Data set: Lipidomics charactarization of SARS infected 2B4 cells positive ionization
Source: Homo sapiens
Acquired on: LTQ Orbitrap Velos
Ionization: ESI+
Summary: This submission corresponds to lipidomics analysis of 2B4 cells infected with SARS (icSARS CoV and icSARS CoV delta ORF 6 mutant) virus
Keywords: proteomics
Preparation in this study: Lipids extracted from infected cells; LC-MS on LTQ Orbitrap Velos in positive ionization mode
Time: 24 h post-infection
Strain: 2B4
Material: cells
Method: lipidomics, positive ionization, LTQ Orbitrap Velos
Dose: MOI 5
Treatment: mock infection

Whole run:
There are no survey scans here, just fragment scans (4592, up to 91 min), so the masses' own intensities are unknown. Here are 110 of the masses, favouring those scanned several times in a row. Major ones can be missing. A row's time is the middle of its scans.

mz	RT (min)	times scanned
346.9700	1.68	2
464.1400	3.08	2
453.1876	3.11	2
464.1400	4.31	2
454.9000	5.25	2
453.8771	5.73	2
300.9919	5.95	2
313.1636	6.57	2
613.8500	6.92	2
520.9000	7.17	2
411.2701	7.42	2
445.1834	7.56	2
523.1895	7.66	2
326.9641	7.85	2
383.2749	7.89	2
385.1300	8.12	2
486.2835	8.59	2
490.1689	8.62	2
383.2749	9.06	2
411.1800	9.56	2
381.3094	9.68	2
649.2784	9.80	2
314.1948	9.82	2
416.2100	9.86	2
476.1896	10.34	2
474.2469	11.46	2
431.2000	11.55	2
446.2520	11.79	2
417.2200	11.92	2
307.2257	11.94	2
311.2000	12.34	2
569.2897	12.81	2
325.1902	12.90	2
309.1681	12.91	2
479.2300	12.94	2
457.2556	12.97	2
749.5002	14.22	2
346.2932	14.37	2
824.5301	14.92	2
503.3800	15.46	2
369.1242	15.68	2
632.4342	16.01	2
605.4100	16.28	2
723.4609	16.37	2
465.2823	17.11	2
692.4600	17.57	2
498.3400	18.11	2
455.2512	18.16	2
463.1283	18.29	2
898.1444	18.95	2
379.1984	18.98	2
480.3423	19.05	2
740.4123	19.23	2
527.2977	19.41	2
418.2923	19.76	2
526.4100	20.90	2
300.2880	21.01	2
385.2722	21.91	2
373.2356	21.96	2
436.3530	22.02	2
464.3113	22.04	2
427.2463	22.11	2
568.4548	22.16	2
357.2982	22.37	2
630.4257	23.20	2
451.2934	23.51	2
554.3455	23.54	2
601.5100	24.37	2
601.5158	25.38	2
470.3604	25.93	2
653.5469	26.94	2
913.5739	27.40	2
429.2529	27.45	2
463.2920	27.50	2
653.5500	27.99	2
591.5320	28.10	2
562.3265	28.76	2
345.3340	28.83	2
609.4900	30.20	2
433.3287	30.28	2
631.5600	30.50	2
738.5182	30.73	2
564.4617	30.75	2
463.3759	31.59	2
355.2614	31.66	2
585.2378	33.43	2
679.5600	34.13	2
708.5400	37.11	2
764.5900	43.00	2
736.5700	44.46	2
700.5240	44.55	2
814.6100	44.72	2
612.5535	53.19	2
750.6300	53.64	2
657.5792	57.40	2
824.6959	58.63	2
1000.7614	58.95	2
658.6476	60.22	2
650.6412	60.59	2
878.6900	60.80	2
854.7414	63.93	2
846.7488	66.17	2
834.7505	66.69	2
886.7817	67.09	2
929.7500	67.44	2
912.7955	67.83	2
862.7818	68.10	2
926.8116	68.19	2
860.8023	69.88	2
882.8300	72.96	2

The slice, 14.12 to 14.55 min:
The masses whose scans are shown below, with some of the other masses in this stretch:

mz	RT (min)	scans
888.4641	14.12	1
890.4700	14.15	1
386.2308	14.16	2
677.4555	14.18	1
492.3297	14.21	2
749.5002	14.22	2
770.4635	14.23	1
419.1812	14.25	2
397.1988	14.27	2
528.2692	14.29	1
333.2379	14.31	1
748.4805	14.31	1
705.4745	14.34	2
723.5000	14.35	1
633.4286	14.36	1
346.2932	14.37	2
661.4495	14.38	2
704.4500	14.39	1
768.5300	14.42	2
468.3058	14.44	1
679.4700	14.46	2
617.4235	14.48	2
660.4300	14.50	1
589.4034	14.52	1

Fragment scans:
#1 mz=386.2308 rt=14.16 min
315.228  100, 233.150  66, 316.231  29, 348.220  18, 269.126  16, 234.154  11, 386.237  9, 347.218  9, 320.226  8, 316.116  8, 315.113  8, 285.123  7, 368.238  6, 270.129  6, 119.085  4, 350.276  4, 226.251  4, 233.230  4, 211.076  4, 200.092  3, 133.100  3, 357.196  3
Ion formula probably C23H32NO4+. A better scan would help confirm this. Some main peaks are unassigned, so the spectrum may be mixed.

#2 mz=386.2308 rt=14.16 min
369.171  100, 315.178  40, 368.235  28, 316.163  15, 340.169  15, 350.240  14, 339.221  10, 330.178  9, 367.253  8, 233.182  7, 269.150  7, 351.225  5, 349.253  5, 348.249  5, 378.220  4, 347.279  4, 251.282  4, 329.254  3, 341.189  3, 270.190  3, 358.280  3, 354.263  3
Ion formula probably C23H32NO4+. A better scan would help confirm this. Some main peaks are unassigned, so the spectrum may be mixed.

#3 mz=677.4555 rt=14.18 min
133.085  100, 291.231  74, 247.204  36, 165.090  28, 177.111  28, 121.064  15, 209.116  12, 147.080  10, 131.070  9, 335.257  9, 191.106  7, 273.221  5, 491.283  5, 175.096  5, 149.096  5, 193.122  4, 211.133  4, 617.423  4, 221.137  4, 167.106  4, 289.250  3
Small ions: 133.085 C6H13O3+, 131.070 C6H11O3+, 121.064 C8H9O+. Often a marker: 133.085 (polyethylene glycol unit); isomers are possible. Formula candidates: C34H65N2O11+, score 0.34; C37H66NaO9+, score 0.14. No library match.

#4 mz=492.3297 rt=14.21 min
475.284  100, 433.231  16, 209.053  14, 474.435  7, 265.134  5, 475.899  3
Composition C28H46NO6+; not identified further. A better scan would help confirm this. Some main peaks are unassigned, so the spectrum may be mixed.

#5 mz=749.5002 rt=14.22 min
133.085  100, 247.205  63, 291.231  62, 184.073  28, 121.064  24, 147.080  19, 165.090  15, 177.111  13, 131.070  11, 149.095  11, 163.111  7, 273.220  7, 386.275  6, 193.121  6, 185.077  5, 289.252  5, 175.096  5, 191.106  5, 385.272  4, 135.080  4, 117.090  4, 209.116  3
Formula candidates: C39H73O13+, score 0.62. The first would be C39H72O13 as [M+H]+. Assuming C39H73O13+: fragments: 291.231 C19H31O2+, 247.205 C17H27O+, 165.090 C10H13O2+, 147.080 C10H11O+, 133.085 C6H13O3+, 121.064 C8H9O+. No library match.

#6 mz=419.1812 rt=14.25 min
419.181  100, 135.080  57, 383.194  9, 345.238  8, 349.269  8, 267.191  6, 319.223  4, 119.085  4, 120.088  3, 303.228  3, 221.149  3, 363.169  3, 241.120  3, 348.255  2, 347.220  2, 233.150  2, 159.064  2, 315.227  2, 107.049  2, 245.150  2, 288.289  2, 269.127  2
Peaks explained: 241.120 C14H18NaO2+, 233.150 C13H22NaO2+, 135.080 C9H11O+, 119.085 C9H11+. Ion formula probably C24H28NaO5+. Confidence 0.69.
Candidates for C24H28O5 [M+Na]+, with the chance of each:
  C#CCOCC(O)COc1ccc(C(C)(C)c2ccc(OCC3CO3)cc2)cc1, p=0.49
  other, p=0.51

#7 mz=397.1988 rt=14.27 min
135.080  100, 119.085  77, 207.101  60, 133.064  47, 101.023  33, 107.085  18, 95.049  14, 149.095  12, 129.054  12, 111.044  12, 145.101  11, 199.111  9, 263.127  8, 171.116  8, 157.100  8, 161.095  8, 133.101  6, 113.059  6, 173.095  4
Fragment formulas: 207.101 C12H15O3+, 135.080 C9H11O+, 133.064 C9H9O+, 119.085 C9H11+, 107.085 C8H11+, 101.023 C4H5O3+. Ion formula probably C24H29O5+. Confidence 0.58.
Candidates for C24H30O6 [M+H-H2O]+, with the chance of each:
  Dimethyldibenzylidene sorbitol, Cc1ccc(C2OC3COC(c4ccc(C)c(C)c4)OC3C(C(O)CO)O2)cc1C, p=0.10
  Cc1cc(C)cc(C2OC3COC(c4cc(C)cc(C)c4)OC3C(C(O)CO)O2)c1, p=0.03
  other, p=0.87

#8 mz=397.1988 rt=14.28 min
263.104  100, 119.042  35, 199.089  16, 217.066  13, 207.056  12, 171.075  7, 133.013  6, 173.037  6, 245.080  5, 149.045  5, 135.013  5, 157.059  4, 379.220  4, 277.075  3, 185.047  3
Small ions: 171.075 C7H11N2O3+, 149.045 C6H5N4O+. Formula: undetermined. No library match.

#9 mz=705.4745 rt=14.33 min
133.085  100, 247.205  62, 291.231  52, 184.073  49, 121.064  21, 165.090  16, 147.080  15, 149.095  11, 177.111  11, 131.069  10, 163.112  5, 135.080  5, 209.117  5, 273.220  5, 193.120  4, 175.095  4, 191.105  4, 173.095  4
Small ions: 163.112 C11H15O+, 149.095 C10H13O+, 135.080 C9H11O+, 133.085 C6H13O3+. Often a marker: 133.085 (polyethylene glycol unit); isomers are possible. Formula candidates: C37H69O12+, score 0.69. The first would be C37H68O12 as [M+H]+. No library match.

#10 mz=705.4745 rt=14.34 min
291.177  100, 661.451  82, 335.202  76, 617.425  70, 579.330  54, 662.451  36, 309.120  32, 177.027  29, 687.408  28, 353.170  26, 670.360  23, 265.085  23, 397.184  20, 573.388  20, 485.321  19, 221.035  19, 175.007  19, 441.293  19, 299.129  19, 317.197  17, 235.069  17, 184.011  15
Ion formula probably C37H69O12+. A better scan would help confirm this.

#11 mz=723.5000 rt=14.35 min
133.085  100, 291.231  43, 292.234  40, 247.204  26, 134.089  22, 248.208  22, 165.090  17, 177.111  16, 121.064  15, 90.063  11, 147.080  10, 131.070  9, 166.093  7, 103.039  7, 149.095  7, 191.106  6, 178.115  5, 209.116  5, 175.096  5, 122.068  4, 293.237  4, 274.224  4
Small ions: 133.085 C6H13O3+, 121.064 C8H9O+, 103.039 C4H7O3+. Often a marker: 133.085 (polyethylene glycol unit); isomers are possible. Formula: undetermined. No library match.

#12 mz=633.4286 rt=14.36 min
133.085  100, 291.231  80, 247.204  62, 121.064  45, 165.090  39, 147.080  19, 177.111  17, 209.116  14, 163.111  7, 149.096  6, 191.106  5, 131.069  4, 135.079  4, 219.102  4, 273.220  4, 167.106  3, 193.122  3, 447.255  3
Assigned ions: 291.231 C19H31O2+, 247.204 C17H27O+, 133.085 C6H13O3+, 121.064 C8H9O+. Ion formula probably C32H61N2O10+. Confidence 0.57.
Candidates for C32H57NO10 [M+NH4]+, with the chance of each:
  CCCCCCCCCc1ccc(OCCOCCOCCOCCOCCOCCOCCOCCOC(N)=O)cc1 (in silico), p=0.18
  other, p=0.82

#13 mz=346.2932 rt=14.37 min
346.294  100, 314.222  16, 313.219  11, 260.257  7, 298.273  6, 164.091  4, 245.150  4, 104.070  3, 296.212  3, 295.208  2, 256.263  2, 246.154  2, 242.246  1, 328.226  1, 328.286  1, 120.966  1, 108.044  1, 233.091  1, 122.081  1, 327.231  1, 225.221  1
Ion formula probably C19H40NO4+. A better scan would help confirm this.

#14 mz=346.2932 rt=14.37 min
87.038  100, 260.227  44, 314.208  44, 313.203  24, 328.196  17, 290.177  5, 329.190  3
Ion formula probably C19H40NO4+. A better scan would help confirm this. Some main peaks are unassigned, so the spectrum may be mixed.

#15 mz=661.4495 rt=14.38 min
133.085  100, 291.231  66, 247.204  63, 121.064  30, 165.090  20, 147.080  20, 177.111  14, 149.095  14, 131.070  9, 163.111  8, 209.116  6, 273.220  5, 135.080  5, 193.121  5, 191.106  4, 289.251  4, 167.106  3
Assigned ions: 291.231 C19H31O2+, 133.085 C6H13O3+. Tentatively CCCCCCCCCc1ccc(OCCOCCOCCOCCOCCOCCOCCOCCOCCOCCO)cc1 or a related isomer (C35H64O11, [M+H]+). Confidence 0.52.
Candidates for C35H64O11 [M+H]+, with the chance of each:
  CCCCCCCCCc1ccc(OCCOCCOCCOCCOCCOCCOCCOCCOCCOCCO)cc1, p=0.41
  CCCCCCCCCc1ccccc1OCCOCCOCCOCCOCCOCCOCCOCCOCCOCCO, p=0.04
  other, p=0.55

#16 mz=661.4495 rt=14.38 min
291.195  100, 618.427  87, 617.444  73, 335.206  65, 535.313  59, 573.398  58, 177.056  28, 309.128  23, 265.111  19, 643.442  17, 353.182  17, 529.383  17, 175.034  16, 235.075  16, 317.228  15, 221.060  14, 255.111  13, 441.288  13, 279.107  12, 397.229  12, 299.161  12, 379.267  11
Ion formula probably C35H65O11+. A better scan would help confirm this.

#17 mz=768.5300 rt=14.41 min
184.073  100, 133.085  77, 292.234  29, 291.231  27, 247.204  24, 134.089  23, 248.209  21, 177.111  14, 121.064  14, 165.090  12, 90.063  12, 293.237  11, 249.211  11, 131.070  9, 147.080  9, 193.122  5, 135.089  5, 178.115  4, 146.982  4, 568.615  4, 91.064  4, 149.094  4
Small ions: 133.085 C6H13O3+, 131.070 C6H11O3+, 121.064 C8H9O+. Often a marker: 133.085 (polyethylene glycol unit); isomers are possible. Formula: undetermined. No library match.

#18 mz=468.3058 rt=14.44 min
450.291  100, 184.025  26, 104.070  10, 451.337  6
Composition C22H47NO7P+; not identified further. A better scan would help confirm this.

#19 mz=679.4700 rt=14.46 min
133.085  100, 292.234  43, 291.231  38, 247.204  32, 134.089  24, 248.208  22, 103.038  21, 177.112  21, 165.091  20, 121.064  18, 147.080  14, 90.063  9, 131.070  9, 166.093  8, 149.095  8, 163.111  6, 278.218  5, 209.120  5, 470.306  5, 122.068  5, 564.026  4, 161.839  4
Small ions: 163.111 C11H15O+, 133.085 C6H13O3+, 131.070 C6H11O3+, 103.038 C4H7O3+. Often a marker: 133.085 (polyethylene glycol unit); isomers are possible. Formula: undetermined. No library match.

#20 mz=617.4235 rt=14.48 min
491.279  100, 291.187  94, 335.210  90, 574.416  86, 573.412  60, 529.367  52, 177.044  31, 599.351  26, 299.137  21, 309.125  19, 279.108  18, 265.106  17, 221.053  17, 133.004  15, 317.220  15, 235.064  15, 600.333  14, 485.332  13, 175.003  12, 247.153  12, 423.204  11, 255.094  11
Composition C33H61O10+; not identified further. A better scan would help confirm this. Some main peaks are unassigned, so the spectrum may be mixed.

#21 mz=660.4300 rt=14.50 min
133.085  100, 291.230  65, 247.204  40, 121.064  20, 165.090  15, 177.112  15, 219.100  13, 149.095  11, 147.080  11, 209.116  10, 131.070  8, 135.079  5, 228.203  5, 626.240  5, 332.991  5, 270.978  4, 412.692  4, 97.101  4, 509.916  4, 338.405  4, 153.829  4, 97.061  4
Small ions: 133.085 C6H13O3+, 131.070 C6H11O3+, 121.064 C8H9O+. Often a marker: 133.085 (polyethylene glycol unit); isomers are possible. Formula candidates: C34H62NO11+, score 0.32. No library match.

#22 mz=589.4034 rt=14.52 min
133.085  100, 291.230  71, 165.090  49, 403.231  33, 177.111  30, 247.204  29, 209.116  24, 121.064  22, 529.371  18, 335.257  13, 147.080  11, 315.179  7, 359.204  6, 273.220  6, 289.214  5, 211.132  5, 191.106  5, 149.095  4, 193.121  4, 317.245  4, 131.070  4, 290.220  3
Fragment formulas: 403.231 C20H35O8+, 291.230 C19H31O2+, 165.090 C10H13O2+, 133.085 C6H13O3+. Ion C30H57N2O9+, likely [M+NH4]+ of C30H53NO9; structure open. Confidence 0.80.
Candidates for C30H53NO9 [M+NH4]+, with the chance of each:
  CCCCCCCCCc1ccc(OCCOCCOCCOCCOCCOCCOCCOC(N)=O)cc1 (in silico), p=0.11
  other, p=0.89

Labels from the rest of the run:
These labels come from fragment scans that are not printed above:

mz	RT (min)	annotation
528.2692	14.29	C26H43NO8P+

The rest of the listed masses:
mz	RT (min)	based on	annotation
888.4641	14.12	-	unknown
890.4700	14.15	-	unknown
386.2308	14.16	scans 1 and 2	tentatively C23H32NO4+ (the spectrum may be mixed)
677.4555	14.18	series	probably a PEG-type polymer or detergent, in a series 44.026 Da apart in neutral mass
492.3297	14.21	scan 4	probably C28H46NO6+ (the spectrum may be mixed)
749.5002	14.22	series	probably a PEG-type polymer or detergent, in a series 44.026 Da apart in neutral mass
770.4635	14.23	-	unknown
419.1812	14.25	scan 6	tentatively C24H28NaO5+
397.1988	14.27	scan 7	tentatively C24H29O5+
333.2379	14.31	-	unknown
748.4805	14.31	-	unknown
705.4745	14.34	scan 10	tentatively C37H69O12+, in a PEG-type series, so probably a contaminant
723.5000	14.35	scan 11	unknown
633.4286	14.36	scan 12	tentatively C32H61N2O10+
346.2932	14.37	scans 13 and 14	tentatively C19H40NO4+
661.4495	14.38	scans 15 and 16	tentatively CCCCCCCCCc1ccc(OCCOCCOCCOCCOCCOCCOCCOCCOCCOCCO)cc1 or an isomer, C35H64O11 [M+H]+, usually a lab contaminant
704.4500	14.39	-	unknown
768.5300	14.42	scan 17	unknown
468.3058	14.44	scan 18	probably C22H47NO7P+
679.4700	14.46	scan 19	unknown
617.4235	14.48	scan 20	probably C33H61O10+ (the spectrum may be mixed), in a PEG-type series, so probably a contaminant
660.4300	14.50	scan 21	unknown
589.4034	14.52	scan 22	probably C30H53NO9 [M+NH4]+